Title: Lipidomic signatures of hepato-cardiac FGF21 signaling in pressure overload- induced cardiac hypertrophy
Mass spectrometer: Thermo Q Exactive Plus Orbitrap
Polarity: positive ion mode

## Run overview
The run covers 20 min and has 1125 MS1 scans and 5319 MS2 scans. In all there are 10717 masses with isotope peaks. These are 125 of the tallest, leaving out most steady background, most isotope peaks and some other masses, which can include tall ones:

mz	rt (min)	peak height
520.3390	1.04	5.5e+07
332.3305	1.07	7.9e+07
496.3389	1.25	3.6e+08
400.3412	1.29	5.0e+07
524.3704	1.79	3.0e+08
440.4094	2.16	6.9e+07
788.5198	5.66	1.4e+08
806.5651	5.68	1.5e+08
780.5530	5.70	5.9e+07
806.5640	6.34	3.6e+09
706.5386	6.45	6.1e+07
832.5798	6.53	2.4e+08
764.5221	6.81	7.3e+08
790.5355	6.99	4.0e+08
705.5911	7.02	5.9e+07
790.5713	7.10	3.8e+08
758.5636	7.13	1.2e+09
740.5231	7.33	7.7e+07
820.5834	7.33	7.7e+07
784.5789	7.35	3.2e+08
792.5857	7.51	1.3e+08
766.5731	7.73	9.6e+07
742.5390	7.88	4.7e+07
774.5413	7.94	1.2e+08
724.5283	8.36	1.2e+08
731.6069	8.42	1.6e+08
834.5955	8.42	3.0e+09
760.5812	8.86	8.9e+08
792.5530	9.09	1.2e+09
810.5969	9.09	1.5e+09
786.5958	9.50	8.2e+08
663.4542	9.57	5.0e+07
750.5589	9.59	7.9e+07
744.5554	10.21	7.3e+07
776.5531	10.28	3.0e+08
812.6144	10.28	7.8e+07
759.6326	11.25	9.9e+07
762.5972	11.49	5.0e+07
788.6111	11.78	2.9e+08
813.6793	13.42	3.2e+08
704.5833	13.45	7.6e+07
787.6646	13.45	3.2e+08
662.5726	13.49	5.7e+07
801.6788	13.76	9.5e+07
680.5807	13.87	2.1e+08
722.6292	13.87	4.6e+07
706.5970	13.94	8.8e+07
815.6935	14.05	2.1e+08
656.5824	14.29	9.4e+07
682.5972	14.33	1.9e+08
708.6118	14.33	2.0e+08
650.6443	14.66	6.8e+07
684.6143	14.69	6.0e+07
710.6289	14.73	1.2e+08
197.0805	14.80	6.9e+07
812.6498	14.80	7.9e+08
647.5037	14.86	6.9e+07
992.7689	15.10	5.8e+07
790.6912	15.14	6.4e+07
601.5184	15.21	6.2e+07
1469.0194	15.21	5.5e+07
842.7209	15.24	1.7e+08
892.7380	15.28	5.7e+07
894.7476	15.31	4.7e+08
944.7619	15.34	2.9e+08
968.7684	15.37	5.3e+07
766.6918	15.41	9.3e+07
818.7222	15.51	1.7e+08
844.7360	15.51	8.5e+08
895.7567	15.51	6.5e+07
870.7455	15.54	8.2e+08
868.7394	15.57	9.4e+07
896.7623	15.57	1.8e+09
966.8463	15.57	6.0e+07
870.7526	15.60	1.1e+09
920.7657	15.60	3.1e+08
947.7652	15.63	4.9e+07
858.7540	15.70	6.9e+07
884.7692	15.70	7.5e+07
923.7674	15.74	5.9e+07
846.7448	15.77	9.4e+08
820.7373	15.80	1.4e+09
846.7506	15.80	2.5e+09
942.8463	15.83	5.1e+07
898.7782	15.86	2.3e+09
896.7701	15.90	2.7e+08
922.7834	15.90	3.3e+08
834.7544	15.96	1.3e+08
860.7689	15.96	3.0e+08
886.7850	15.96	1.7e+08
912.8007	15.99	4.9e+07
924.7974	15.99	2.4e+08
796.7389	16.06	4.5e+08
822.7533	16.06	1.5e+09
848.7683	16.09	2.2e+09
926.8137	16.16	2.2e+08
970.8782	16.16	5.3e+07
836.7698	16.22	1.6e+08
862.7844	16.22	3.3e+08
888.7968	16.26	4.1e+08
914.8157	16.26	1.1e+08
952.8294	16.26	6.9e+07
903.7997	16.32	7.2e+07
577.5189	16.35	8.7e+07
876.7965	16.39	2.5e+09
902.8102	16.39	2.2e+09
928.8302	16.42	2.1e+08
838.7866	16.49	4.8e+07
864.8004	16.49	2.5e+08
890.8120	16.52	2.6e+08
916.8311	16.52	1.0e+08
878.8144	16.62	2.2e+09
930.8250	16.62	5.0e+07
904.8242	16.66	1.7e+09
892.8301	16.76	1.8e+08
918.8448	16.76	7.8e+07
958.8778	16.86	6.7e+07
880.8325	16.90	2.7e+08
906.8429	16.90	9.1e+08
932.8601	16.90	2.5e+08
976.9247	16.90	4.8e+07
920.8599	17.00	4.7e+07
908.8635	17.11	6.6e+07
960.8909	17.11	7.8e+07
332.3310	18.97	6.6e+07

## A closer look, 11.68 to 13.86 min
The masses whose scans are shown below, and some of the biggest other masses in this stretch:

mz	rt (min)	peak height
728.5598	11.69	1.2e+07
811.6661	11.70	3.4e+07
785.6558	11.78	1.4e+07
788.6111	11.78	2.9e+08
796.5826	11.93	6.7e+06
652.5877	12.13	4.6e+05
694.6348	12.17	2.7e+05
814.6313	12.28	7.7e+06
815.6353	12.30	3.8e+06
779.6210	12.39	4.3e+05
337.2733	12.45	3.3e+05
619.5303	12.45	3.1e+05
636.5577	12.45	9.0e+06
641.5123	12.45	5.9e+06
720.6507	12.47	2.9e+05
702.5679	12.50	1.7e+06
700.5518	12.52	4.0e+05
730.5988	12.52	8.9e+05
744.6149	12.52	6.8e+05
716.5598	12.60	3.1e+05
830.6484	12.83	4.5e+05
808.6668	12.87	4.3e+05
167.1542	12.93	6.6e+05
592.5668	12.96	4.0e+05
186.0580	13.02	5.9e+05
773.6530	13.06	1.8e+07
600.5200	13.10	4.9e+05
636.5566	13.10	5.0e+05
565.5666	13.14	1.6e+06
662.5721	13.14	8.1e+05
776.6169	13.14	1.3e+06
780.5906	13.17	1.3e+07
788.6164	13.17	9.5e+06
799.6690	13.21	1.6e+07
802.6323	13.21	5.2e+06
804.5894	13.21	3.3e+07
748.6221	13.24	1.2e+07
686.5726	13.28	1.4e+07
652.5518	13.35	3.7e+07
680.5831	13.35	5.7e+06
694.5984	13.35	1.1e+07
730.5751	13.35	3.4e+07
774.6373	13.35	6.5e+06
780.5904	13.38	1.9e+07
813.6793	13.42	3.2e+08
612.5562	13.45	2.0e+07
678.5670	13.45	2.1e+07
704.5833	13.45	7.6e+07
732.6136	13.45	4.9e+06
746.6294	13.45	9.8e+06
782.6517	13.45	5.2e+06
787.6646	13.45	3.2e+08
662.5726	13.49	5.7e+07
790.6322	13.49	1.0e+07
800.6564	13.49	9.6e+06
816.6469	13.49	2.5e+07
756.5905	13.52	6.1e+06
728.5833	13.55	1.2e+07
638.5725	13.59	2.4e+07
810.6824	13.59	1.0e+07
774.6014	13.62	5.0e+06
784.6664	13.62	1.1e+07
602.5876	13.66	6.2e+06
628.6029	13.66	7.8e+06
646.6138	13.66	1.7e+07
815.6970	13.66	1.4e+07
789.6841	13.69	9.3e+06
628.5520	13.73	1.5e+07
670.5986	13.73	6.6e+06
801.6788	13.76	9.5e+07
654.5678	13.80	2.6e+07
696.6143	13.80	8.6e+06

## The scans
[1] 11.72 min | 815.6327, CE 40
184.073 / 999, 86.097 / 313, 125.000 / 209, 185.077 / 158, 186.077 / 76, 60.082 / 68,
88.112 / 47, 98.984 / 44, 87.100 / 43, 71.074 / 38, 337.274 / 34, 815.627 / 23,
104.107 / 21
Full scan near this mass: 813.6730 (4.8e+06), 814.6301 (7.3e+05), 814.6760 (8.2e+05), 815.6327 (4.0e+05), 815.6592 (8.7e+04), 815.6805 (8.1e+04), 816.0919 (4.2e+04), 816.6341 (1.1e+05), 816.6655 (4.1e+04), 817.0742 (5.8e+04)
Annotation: Fragments with one fitting formula: 86.097 C5H12N+, 60.082 C3H10N+.

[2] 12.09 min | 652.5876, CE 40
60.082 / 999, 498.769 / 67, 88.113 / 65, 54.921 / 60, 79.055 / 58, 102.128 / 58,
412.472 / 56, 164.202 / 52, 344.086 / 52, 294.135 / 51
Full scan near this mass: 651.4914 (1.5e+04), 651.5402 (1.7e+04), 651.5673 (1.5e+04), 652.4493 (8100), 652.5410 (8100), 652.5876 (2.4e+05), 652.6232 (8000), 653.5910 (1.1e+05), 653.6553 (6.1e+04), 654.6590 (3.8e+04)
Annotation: Ion formula probably C40H78NO5+. (p = 0.79).
Annotated peaks: 102.128: C6H16N+ | 88.113: C5H14N+ | 79.055: C6H7+ | 60.082: C3H10N+

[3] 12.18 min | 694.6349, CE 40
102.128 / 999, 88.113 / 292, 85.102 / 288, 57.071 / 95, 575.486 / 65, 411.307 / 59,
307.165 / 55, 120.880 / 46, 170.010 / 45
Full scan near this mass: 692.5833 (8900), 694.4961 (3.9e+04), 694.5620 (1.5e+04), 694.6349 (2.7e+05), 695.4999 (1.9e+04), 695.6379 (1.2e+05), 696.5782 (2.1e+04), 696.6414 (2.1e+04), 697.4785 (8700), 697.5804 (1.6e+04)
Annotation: Ion formula probably C43H84NO5+. (p = 0.79).
Annotated peaks: 85.102: C6H13+ | 57.071: C4H9+

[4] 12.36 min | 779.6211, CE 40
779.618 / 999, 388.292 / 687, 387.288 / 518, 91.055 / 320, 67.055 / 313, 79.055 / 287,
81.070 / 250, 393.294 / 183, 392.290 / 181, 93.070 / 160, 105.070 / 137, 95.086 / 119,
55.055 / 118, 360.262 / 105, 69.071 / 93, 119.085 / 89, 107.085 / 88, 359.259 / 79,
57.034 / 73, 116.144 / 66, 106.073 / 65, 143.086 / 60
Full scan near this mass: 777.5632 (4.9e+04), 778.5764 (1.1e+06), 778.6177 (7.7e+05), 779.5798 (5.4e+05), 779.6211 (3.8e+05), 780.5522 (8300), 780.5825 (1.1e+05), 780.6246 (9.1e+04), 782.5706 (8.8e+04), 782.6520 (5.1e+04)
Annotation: Fragments with one fitting formula: 143.086 C11H11+, 119.085 C9H11+, 116.144 C7H18N+, 107.085 C8H11+, 105.070 C8H9+, 95.086 C7H11+, 93.070 C7H9+, 91.055 C7H7+, 81.070 C6H9+, 79.055 C6H7+, 69.071 C5H9+, 67.055 C5H7+, 57.034 C3H5O+, 55.055 C4H7+. Commonly read as 91.055 (benzyl or tropylium), though other structures fit. The spectrum may be mixed.

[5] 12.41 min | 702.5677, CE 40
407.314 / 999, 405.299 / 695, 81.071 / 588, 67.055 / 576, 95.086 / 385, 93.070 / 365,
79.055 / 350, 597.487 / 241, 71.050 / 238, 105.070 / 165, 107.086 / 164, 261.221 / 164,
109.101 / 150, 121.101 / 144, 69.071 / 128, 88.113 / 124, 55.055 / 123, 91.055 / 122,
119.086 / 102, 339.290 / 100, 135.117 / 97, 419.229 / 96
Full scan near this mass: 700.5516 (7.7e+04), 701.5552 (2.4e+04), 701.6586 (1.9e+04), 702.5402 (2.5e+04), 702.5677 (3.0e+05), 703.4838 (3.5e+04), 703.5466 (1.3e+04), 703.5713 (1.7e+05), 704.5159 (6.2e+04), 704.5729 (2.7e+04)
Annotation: Ion formula probably C43H76NO6+. (p = 0.83).
Annotated peaks: 597.487: C39H65O4+ | 405.299: C25H41O4+ | 339.290: C21H39O3+ | 261.221: C18H29O+ | 135.117: C10H15+ | 121.101: C9H13+ | 119.086: C9H11+ | 109.101: C8H13+ | 107.086: C8H11+ | 105.070: C8H9+ | 95.086: C7H11+ | 93.070: C7H9+ | 91.055: C7H7+ | 81.071: C6H9+ | 79.055: C6H7+ | 71.050: C4H7O+ | 69.071: C5H9+ | 67.055: C5H7+ | 55.055: C4H7+

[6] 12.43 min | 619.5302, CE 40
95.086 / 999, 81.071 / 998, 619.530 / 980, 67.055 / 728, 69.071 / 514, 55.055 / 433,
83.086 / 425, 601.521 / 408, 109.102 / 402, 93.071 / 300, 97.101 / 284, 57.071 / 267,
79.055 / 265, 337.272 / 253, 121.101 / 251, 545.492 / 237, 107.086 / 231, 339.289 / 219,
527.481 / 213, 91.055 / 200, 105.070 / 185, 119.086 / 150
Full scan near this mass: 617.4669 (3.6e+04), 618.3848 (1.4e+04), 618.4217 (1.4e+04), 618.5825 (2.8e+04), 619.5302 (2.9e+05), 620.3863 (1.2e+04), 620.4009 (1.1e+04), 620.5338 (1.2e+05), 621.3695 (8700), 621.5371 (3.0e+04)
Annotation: C39H71O5+; most likely C39H70O5 as [M+H]+. No structure assigned. (p = 0.81).
Annotated peaks: 619.530: C39H71O5+ precursor | 601.521: C39H69O4+ | 545.492: C36H65O3+ | 527.481: C36H63O2+ | 339.289: C21H39O3+ | 121.101: C9H13+ | 119.086: C9H11+ | 109.102: C8H13+ | 107.086: C8H11+ | 105.070: C8H9+ | 97.101: C7H13+ | 95.086: C7H11+ | 93.071: C7H9+ | 91.055: C7H7+ | 83.086: C6H11+ | 81.071: C6H9+ | 79.055: C6H7+ | 69.071: C5H9+ | 67.055: C5H7+ | 57.071: C4H9+ | 55.055: C4H7+

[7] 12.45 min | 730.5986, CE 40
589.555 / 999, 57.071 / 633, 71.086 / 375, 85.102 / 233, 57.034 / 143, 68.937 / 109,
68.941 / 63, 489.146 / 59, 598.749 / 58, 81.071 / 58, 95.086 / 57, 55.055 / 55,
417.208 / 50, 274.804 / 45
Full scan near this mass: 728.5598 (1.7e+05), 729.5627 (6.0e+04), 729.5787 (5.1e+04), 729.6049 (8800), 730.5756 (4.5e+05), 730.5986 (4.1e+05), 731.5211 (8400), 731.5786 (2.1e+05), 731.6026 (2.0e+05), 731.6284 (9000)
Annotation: Formula candidates: C45H80NO6+ 0.68. The first would be C45H76O6 as [M+NH4]+. Under C45H80NO6+: fragments: 589.555 C39H73O3+, 95.086 C7H11+, 85.102 C6H13+, 81.071 C6H9+, 71.086 C5H11+, 57.071 C4H9+, 57.034 C3H5O+, 55.055 C4H7+. The spectrum may be mixed.

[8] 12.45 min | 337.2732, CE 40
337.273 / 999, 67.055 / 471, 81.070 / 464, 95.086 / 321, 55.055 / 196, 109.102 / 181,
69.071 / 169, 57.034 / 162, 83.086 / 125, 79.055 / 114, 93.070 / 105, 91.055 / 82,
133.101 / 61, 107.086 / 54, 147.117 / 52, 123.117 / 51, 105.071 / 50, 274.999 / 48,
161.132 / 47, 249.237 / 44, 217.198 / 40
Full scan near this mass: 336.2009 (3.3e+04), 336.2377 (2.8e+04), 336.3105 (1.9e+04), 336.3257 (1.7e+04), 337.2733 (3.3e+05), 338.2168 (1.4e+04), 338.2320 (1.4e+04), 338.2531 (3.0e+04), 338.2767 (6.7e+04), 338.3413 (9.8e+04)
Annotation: Probably MG 18:2, C21H38O4, as [M+H-H2O]+. (p = 0.89).
Annotated peaks: 337.273: C21H37O3+ precursor | 161.132: C12H17+ | 147.117: C11H15+ | 133.101: C10H13+ | 123.117: C9H15+ | 109.102: C8H13+ | 107.086: C8H11+ | 105.071: C8H9+ | 95.086: C7H11+ | 93.070: C7H9+ | 91.055: C7H7+ | 83.086: C6H11+ | 81.070: C6H9+ | 79.055: C6H7+ | 69.071: C5H9+ | 67.055: C5H7+ | 57.034: C3H5O+ | 55.055: C4H7+

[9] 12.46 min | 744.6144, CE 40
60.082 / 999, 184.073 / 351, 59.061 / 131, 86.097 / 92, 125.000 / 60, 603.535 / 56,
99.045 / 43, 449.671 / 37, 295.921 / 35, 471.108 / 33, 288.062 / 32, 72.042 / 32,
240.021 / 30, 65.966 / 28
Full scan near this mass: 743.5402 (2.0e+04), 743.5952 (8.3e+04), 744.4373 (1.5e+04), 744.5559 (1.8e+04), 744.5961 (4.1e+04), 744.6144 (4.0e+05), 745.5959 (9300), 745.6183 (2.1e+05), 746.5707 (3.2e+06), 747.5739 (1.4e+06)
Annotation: Fragments with one fitting formula: 86.097 C5H12N+, 60.082 C3H10N+, 59.061 C2H7N2+.

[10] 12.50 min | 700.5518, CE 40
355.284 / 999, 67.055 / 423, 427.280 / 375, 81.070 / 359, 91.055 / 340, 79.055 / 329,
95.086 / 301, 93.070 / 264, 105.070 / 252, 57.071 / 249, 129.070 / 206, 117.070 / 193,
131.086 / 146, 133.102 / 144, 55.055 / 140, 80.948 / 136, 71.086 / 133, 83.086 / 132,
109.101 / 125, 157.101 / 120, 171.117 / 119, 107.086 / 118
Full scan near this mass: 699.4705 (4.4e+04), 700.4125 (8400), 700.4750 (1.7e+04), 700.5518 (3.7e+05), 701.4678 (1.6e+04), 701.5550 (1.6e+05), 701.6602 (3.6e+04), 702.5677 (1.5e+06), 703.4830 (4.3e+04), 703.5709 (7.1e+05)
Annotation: Fragments with one fitting formula: 133.102 C10H13+, 131.086 C10H11+, 129.070 C10H9+, 117.070 C9H9+, 109.101 C8H13+, 107.086 C8H11+, 105.070 C8H9+, 95.086 C7H11+, 93.070 C7H9+, 91.055 C7H7+, 83.086 C6H11+, 81.070 C6H9+, 79.055 C6H7+, 71.086 C5H11+, 67.055 C5H7+, 57.071 C4H9+, 55.055 C4H7+. Commonly read as 91.055 (benzyl or tropylium), though other structures fit.

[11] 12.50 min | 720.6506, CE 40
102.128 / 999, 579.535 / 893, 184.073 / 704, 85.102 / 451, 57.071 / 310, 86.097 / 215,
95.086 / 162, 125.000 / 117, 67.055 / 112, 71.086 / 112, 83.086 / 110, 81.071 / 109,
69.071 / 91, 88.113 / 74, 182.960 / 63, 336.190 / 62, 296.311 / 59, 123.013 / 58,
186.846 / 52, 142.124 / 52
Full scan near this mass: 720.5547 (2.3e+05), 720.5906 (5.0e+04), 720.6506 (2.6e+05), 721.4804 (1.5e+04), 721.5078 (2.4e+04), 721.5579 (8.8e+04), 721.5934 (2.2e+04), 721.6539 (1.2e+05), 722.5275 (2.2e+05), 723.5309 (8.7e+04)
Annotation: Fragments with one fitting formula: 142.124 C8H16NO+, 102.128 C6H16N+, 95.086 C7H11+, 88.113 C5H14N+, 86.097 C5H12N+, 85.102 C6H13+, 83.086 C6H11+, 81.071 C6H9+, 71.086 C5H11+, 69.071 C5H9+, 67.055 C5H7+, 57.071 C4H9+. The spectrum may be mixed.

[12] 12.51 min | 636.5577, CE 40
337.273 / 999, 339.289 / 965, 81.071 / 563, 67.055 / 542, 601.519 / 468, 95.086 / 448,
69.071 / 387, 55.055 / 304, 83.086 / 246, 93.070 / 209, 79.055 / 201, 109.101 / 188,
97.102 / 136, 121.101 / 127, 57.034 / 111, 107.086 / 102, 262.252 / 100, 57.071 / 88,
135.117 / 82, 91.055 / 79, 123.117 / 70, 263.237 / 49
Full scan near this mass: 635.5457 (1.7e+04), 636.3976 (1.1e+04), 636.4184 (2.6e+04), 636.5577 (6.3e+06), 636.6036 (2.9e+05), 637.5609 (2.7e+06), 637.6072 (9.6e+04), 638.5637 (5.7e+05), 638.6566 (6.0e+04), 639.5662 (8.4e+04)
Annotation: Comes out with scan 6, and the two masses fit one molecule, C39H70O5, as [M+H]+ there and [M+NH4]+ here. Lipid: DG 18:1_18:2 (C39H70O5, [M+NH4]+). Chain lengths come from the fragments; sn-positions and double-bond positions are open.
Annotated peaks: 601.519: C39H69O4+ | 339.289: C21H39O3+ | 337.273: C21H37O3+ | 263.237: C18H31O+ | 262.252: C18H32N+ | 135.117: C10H15+ | 123.117: C9H15+ | 121.101: C9H13+ | 109.101: C8H13+ | 107.086: C8H11+ | 97.102: C7H13+ | 95.086: C7H11+ | 93.070: C7H9+ | 91.055: C7H7+ | 83.086: C6H11+ | 81.071: C6H9+ | 79.055: C6H7+ | 69.071: C5H9+ | 67.055: C5H7+ | 57.071: C4H9+ | 57.034: C3H5O+ | 55.055: C4H7+

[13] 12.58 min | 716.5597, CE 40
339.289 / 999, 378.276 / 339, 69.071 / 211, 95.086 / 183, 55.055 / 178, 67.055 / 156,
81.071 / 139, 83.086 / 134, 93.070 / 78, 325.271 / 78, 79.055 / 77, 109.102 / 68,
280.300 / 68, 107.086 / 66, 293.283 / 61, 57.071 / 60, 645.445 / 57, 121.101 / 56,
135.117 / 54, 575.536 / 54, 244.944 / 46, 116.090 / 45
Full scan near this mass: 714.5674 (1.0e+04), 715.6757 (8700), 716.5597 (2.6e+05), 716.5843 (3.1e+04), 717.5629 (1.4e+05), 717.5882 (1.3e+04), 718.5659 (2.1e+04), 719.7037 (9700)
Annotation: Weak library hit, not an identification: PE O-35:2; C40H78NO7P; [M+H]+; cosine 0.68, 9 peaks. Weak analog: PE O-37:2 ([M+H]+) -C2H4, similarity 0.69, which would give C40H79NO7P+. Formula candidates: C40H79NO7P+ 0.82; C47H74NO4+ 0.09. The first would be C40H78NO7P as [M+H]+. Under C40H79NO7P+: peaks explained: 378.276 C19H41NO4P+, 339.289 C21H39O3+, 293.283 C20H37O+, 280.300 C19H38N+, 135.117 C10H15+, 121.101 C9H13+, 109.102 C8H13+, 107.086 C8H11+, 95.086 C7H11+, 93.070 C7H9+, 83.086 C6H11+, 81.071 C6H9+, 79.055 C6H7+, 69.071 C5H9+, 67.055 C5H7+, 57.071 C4H9+, 55.055 C4H7+.

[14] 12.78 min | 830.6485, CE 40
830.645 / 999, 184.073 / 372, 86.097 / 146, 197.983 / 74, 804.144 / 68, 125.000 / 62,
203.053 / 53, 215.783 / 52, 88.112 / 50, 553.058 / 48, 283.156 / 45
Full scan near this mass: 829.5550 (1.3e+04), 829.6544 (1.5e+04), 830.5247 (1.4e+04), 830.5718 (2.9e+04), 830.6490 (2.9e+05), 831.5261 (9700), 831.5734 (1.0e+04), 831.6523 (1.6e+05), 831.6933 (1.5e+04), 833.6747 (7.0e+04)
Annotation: Fragments with one fitting formula: 88.112 C5H14N+, 86.097 C5H12N+.

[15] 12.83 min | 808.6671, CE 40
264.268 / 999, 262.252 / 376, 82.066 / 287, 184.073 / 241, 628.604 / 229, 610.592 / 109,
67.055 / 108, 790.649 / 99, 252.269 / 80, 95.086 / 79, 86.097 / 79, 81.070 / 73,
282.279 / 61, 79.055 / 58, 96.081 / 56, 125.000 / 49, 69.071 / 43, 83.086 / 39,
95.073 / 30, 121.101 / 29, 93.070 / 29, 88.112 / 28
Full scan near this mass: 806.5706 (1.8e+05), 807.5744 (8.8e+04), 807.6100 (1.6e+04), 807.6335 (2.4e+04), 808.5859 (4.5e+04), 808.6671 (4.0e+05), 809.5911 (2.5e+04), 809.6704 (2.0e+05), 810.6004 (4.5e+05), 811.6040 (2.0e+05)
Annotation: HexCer 42:3;O2, C48H89NO8, [M+H]+; hexosylceramide by its class-specific fragments.
Annotated peaks: 628.604: C42H78NO2+ | 610.592: C42H76NO+ | 282.279: C18H36NO+ | 264.268: C18H34N+ | 252.269: C17H34N+ | 96.081: C6H10N+ | 95.086: C7H11+ | 82.066: C5H8N+ | 81.070: C6H9+ | 79.055: C6H7+ | 69.071: C5H9+ | 67.055: C5H7+

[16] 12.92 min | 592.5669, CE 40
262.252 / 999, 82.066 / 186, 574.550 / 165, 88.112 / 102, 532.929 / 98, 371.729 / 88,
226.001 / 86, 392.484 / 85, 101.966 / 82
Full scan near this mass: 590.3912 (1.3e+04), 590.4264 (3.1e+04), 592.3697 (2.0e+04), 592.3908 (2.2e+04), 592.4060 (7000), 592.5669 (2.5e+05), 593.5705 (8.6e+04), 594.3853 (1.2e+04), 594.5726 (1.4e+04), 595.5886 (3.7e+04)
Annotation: Composition C38H74NO3+; not identified further. A better scan would help confirm this.

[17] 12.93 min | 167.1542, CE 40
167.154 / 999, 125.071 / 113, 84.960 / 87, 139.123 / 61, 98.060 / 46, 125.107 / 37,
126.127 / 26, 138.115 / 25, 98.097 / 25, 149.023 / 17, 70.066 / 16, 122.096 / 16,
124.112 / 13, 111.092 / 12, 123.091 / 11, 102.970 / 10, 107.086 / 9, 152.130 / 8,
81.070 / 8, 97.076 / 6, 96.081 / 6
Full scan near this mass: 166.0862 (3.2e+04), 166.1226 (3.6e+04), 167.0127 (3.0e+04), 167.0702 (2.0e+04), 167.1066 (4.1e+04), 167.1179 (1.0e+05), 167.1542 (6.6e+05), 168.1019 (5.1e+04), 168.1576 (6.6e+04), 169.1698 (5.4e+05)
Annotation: Ion formula probably C10H19N2+.

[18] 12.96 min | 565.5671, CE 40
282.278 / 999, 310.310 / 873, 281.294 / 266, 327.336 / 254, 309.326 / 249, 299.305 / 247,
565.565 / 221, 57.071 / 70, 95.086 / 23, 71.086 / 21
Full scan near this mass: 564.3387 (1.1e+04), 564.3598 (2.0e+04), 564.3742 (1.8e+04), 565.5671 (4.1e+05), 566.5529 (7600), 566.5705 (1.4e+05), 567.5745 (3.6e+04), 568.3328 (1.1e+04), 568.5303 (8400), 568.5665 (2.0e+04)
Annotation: Likely N-[2-(hexadecanoylamino)ethyl]octadecanamide, CCCCCCCCCCCCCCCCCC(=O)NCCNC(=O)CCCCCCCCCCCCCCC or a close isomer (C36H72N2O2, [M+H]+). (p = 0.73). Likely class: Fatty Acyls.
Annotated peaks: 565.565: C36H73N2O2+ precursor | 310.310: C20H40NO+ | 309.326: C20H41N2+ | 299.305: C18H39N2O+ | 282.278: C18H36NO+ | 281.294: C18H37N2+ | 57.071: C4H9+

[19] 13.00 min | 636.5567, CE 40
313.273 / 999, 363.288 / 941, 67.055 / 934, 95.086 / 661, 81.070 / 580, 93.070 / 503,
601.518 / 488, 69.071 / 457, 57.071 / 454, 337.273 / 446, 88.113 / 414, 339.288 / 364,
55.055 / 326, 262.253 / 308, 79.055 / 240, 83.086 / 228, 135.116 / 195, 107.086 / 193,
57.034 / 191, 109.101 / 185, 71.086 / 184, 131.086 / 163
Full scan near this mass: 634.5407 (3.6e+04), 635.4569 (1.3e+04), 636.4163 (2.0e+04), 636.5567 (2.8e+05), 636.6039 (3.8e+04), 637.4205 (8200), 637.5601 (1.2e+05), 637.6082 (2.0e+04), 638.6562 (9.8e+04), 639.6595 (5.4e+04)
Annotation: Composition C39H74NO5+; not identified further. (p = 1.00). Likely class: Glycerolipids.
Annotated peaks: 601.518: C39H69O4+ | 339.288: C21H39O3+ | 337.273: C21H37O3+ | 262.253: C18H32N+ | 131.086: C10H11+ | 109.101: C8H13+ | 107.086: C8H11+ | 95.086: C7H11+ | 93.070: C7H9+ | 83.086: C6H11+ | 81.070: C6H9+ | 79.055: C6H7+ | 71.086: C5H11+ | 69.071: C5H9+ | 67.055: C5H7+ | 57.071: C4H9+ | 57.034: C3H5O+ | 55.055: C4H7+

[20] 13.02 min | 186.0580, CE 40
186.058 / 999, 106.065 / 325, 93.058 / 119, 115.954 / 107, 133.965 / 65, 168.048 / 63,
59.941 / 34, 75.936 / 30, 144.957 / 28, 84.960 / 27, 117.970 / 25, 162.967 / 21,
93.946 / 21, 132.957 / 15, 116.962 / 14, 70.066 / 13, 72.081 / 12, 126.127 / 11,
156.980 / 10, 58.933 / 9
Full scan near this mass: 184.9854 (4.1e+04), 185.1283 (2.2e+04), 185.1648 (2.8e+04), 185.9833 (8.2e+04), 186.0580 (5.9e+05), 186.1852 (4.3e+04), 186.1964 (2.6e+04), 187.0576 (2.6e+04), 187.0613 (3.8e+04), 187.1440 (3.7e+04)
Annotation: Ion formula probably C8H12NO2S+. This spectrum alone may not be enough to confirm it. (p = 0.68).
Annotated peaks: 186.058: C8H12NO2S+ precursor | 168.048: C8H10NOS+ | 106.065: C7H8N+ | 93.058: C6H7N+•

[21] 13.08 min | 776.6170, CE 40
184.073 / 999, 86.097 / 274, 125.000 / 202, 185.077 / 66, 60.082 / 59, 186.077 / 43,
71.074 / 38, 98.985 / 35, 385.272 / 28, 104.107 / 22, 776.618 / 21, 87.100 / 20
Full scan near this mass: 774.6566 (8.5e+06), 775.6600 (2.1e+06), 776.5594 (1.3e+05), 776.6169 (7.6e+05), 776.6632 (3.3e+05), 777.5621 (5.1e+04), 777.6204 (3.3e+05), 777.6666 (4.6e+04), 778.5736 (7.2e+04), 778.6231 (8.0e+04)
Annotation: phosphatidylcholine; PC 35:0; C43H86NO8P; [M+H]+.
Annotated peaks: 776.618: C43H87NO8P+ precursor | 184.073: C5H15NO4P+ | 125.000: C2H6O4P+ | 86.097: C5H12N+ | 60.082: C3H10N+

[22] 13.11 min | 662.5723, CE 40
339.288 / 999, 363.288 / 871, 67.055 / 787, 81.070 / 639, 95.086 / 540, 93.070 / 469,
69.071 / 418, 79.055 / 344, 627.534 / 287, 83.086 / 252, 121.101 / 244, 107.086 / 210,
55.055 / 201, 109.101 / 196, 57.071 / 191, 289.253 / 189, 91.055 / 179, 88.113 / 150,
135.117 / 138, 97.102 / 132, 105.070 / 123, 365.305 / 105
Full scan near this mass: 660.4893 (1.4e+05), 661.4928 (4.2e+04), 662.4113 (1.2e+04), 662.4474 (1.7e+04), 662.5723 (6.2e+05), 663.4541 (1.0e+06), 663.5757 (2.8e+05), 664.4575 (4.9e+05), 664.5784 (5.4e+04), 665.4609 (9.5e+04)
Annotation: Composition C41H76NO5+; not identified further. (p = 1.00). Likely class: Glycerolipids.
Annotated peaks: 627.534: C41H71O4+ | 365.305: C23H41O3+ | 363.288: C23H39O3+ | 339.288: C21H39O3+ | 289.253: C20H33O+ | 135.117: C10H15+ | 121.101: C9H13+ | 109.101: C8H13+ | 107.086: C8H11+ | 105.070: C8H9+ | 97.102: C7H13+ | 95.086: C7H11+ | 93.070: C7H9+ | 91.055: C7H7+ | 83.086: C6H11+ | 81.070: C6H9+ | 79.055: C6H7+ | 69.071: C5H9+ | 67.055: C5H7+ | 57.071: C4H9+ | 55.055: C4H7+

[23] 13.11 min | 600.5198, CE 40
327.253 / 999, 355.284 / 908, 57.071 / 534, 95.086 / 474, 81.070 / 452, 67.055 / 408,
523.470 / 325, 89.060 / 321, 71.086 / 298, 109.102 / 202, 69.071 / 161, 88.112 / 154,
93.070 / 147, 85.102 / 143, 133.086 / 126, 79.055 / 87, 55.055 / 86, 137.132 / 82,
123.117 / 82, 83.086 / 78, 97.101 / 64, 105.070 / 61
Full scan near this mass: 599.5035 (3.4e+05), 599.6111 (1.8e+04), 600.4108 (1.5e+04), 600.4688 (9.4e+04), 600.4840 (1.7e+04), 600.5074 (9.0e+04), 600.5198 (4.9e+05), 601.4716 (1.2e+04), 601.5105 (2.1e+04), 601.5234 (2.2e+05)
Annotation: C35H70NO6+; most likely C35H66O6 as [M+NH4]+. No structure assigned. (p = 0.95). Likely class: Glycerolipids.
Annotated peaks: 355.284: C21H39O4+ | 327.253: C19H35O4+ | 137.132: C10H17+ | 123.117: C9H15+ | 109.102: C8H13+ | 105.070: C8H9+ | 97.101: C7H13+ | 95.086: C7H11+ | 93.070: C7H9+ | 85.102: C6H13+ | 83.086: C6H11+ | 81.070: C6H9+ | 79.055: C6H7+ | 71.086: C5H11+ | 69.071: C5H9+ | 67.055: C5H7+ | 57.071: C4H9+ | 55.055: C4H7+

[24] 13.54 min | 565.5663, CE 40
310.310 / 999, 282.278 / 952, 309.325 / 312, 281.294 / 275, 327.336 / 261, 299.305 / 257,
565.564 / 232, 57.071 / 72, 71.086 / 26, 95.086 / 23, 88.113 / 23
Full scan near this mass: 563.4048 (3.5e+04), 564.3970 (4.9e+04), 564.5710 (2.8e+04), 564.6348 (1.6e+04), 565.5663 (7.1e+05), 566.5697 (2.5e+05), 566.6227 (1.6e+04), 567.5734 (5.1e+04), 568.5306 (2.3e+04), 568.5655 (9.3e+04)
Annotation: Likely N-[2-(hexadecanoylamino)ethyl]octadecanamide, CCCCCCCCCCCCCCCCCC(=O)NCCNC(=O)CCCCCCCCCCCCCCC or a close isomer (C36H72N2O2, [M+H]+). (p = 0.73). Likely class: Fatty Acyls.
Annotated peaks: 565.564: C36H73N2O2+ precursor | 327.336: C20H43N2O+ | 310.310: C20H40NO+ | 299.305: C18H39N2O+ | 282.278: C18H36NO+ | 57.071: C4H9+

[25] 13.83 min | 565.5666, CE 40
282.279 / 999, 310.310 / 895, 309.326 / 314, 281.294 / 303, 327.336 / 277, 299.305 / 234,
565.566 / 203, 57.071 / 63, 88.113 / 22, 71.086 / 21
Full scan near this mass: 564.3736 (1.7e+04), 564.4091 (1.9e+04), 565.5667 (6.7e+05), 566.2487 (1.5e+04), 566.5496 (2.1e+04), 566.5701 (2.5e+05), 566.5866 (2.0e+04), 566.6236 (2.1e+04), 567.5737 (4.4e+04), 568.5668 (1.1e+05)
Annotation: Likely N-[2-(hexadecanoylamino)ethyl]octadecanamide, CCCCCCCCCCCCCCCCCC(=O)NCCNC(=O)CCCCCCCCCCCCCCC or a close isomer (C36H72N2O2, [M+H]+). (p = 0.73).
Annotated peaks: 565.566: C36H73N2O2+ precursor | 327.336: C20H43N2O+ | 310.310: C20H40NO+ | 309.326: C20H41N2+ | 299.305: C18H39N2O+ | 282.279: C18H36NO+ | 281.294: C18H37N2+ | 57.071: C4H9+

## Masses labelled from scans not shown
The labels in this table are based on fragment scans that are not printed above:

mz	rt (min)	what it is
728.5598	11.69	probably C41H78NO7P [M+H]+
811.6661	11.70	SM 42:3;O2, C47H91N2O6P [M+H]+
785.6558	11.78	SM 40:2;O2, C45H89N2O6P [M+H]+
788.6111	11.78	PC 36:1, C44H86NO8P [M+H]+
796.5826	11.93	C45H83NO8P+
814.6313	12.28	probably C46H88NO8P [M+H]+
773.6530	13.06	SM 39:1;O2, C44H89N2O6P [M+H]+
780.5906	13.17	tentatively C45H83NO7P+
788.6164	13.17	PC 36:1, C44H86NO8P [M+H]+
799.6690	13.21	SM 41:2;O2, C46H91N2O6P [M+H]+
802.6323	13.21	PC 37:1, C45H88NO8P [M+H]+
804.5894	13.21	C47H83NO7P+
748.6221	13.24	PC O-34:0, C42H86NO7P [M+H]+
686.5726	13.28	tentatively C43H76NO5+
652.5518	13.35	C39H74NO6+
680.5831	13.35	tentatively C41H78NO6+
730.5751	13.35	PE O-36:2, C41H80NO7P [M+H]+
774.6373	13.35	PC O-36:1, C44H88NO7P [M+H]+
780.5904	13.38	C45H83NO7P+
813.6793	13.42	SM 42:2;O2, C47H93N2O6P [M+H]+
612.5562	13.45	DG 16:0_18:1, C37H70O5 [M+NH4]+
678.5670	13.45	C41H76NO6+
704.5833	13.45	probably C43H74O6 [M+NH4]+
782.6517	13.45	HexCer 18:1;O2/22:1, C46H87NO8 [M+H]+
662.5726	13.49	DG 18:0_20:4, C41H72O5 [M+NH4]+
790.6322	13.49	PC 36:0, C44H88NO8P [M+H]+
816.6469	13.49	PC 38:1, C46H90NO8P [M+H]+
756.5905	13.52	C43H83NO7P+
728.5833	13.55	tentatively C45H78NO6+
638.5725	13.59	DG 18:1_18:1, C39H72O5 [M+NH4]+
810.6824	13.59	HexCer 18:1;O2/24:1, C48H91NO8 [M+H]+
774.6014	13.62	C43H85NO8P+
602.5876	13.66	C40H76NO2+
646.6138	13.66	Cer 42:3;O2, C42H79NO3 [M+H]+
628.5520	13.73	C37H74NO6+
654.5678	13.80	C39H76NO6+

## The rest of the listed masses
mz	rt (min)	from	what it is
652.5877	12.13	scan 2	tentatively C40H78NO5+
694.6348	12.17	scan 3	tentatively C43H84NO5+
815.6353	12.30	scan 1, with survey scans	probably an isotope peak of 814.6313
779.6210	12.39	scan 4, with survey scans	probably an isotope peak of 778.6174
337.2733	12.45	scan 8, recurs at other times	likely MG 18:2, C21H38O4 [M+H-H2O]+ (perhaps background, or a peak's tail)
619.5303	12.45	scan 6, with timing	probably [M+H]+ of the molecule that gives 636.5577 (DG 18:1_18:2)
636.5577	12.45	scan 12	DG 18:1_18:2, C39H70O5 [M+NH4]+
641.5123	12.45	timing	probably [M+Na]+ of the molecule that gives 636.5577 (DG 18:1_18:2)
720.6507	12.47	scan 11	no label
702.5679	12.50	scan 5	tentatively C43H76NO6+
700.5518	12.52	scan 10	no label
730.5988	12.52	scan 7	no label
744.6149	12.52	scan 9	no label
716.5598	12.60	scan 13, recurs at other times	no label (perhaps background, or a peak's tail)
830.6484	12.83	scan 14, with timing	probably [M+Na]+ of the molecule that gives 808.6668 (HexCer 42:3;O2)
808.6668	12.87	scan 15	HexCer 42:3;O2, C48H89NO8 [M+H]+
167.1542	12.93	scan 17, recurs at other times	tentatively C10H19N2+ (perhaps background, or a peak's tail)
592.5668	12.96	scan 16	probably C38H74NO3+
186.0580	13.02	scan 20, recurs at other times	tentatively C8H12NO2S+ (perhaps background, or a peak's tail)
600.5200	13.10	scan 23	probably C35H66O6 [M+NH4]+
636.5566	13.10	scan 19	C39H74NO5+
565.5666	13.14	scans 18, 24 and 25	likely N-[2-(hexadecanoylamino)ethyl]octadecanamide or an isomer, C36H72N2O2 [M+H]+, usually a lab contaminant
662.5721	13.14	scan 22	C41H76NO5+
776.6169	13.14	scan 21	PC 35:0, C43H86NO8P [M+H]+
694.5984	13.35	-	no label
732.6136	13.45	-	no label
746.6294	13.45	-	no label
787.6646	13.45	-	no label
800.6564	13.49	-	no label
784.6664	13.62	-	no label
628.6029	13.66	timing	probably [M+H-H2O]+ of the molecule that gives 646.6138 (Cer 42:3;O2)
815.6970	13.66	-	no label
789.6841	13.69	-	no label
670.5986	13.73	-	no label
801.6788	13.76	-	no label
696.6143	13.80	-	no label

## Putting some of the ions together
- At 12.45 min, 3 masses probably come from one molecule, DG 18:1_18:2 (C39H70O5): 636.5577 [M+NH4]+, 619.5303 [M+H]+ and 641.5123 [M+Na]+.
- At 12.87 min, 2 masses probably come from one molecule, HexCer 42:3;O2 (C48H89NO8): 808.6668 [M+H]+ and 830.6484 [M+Na]+.
- At 13.66 min, 2 masses probably come from one molecule, Cer 42:3;O2 (C42H79NO3): 646.6138 [M+H]+ and 628.6029 [M+H-H2O]+.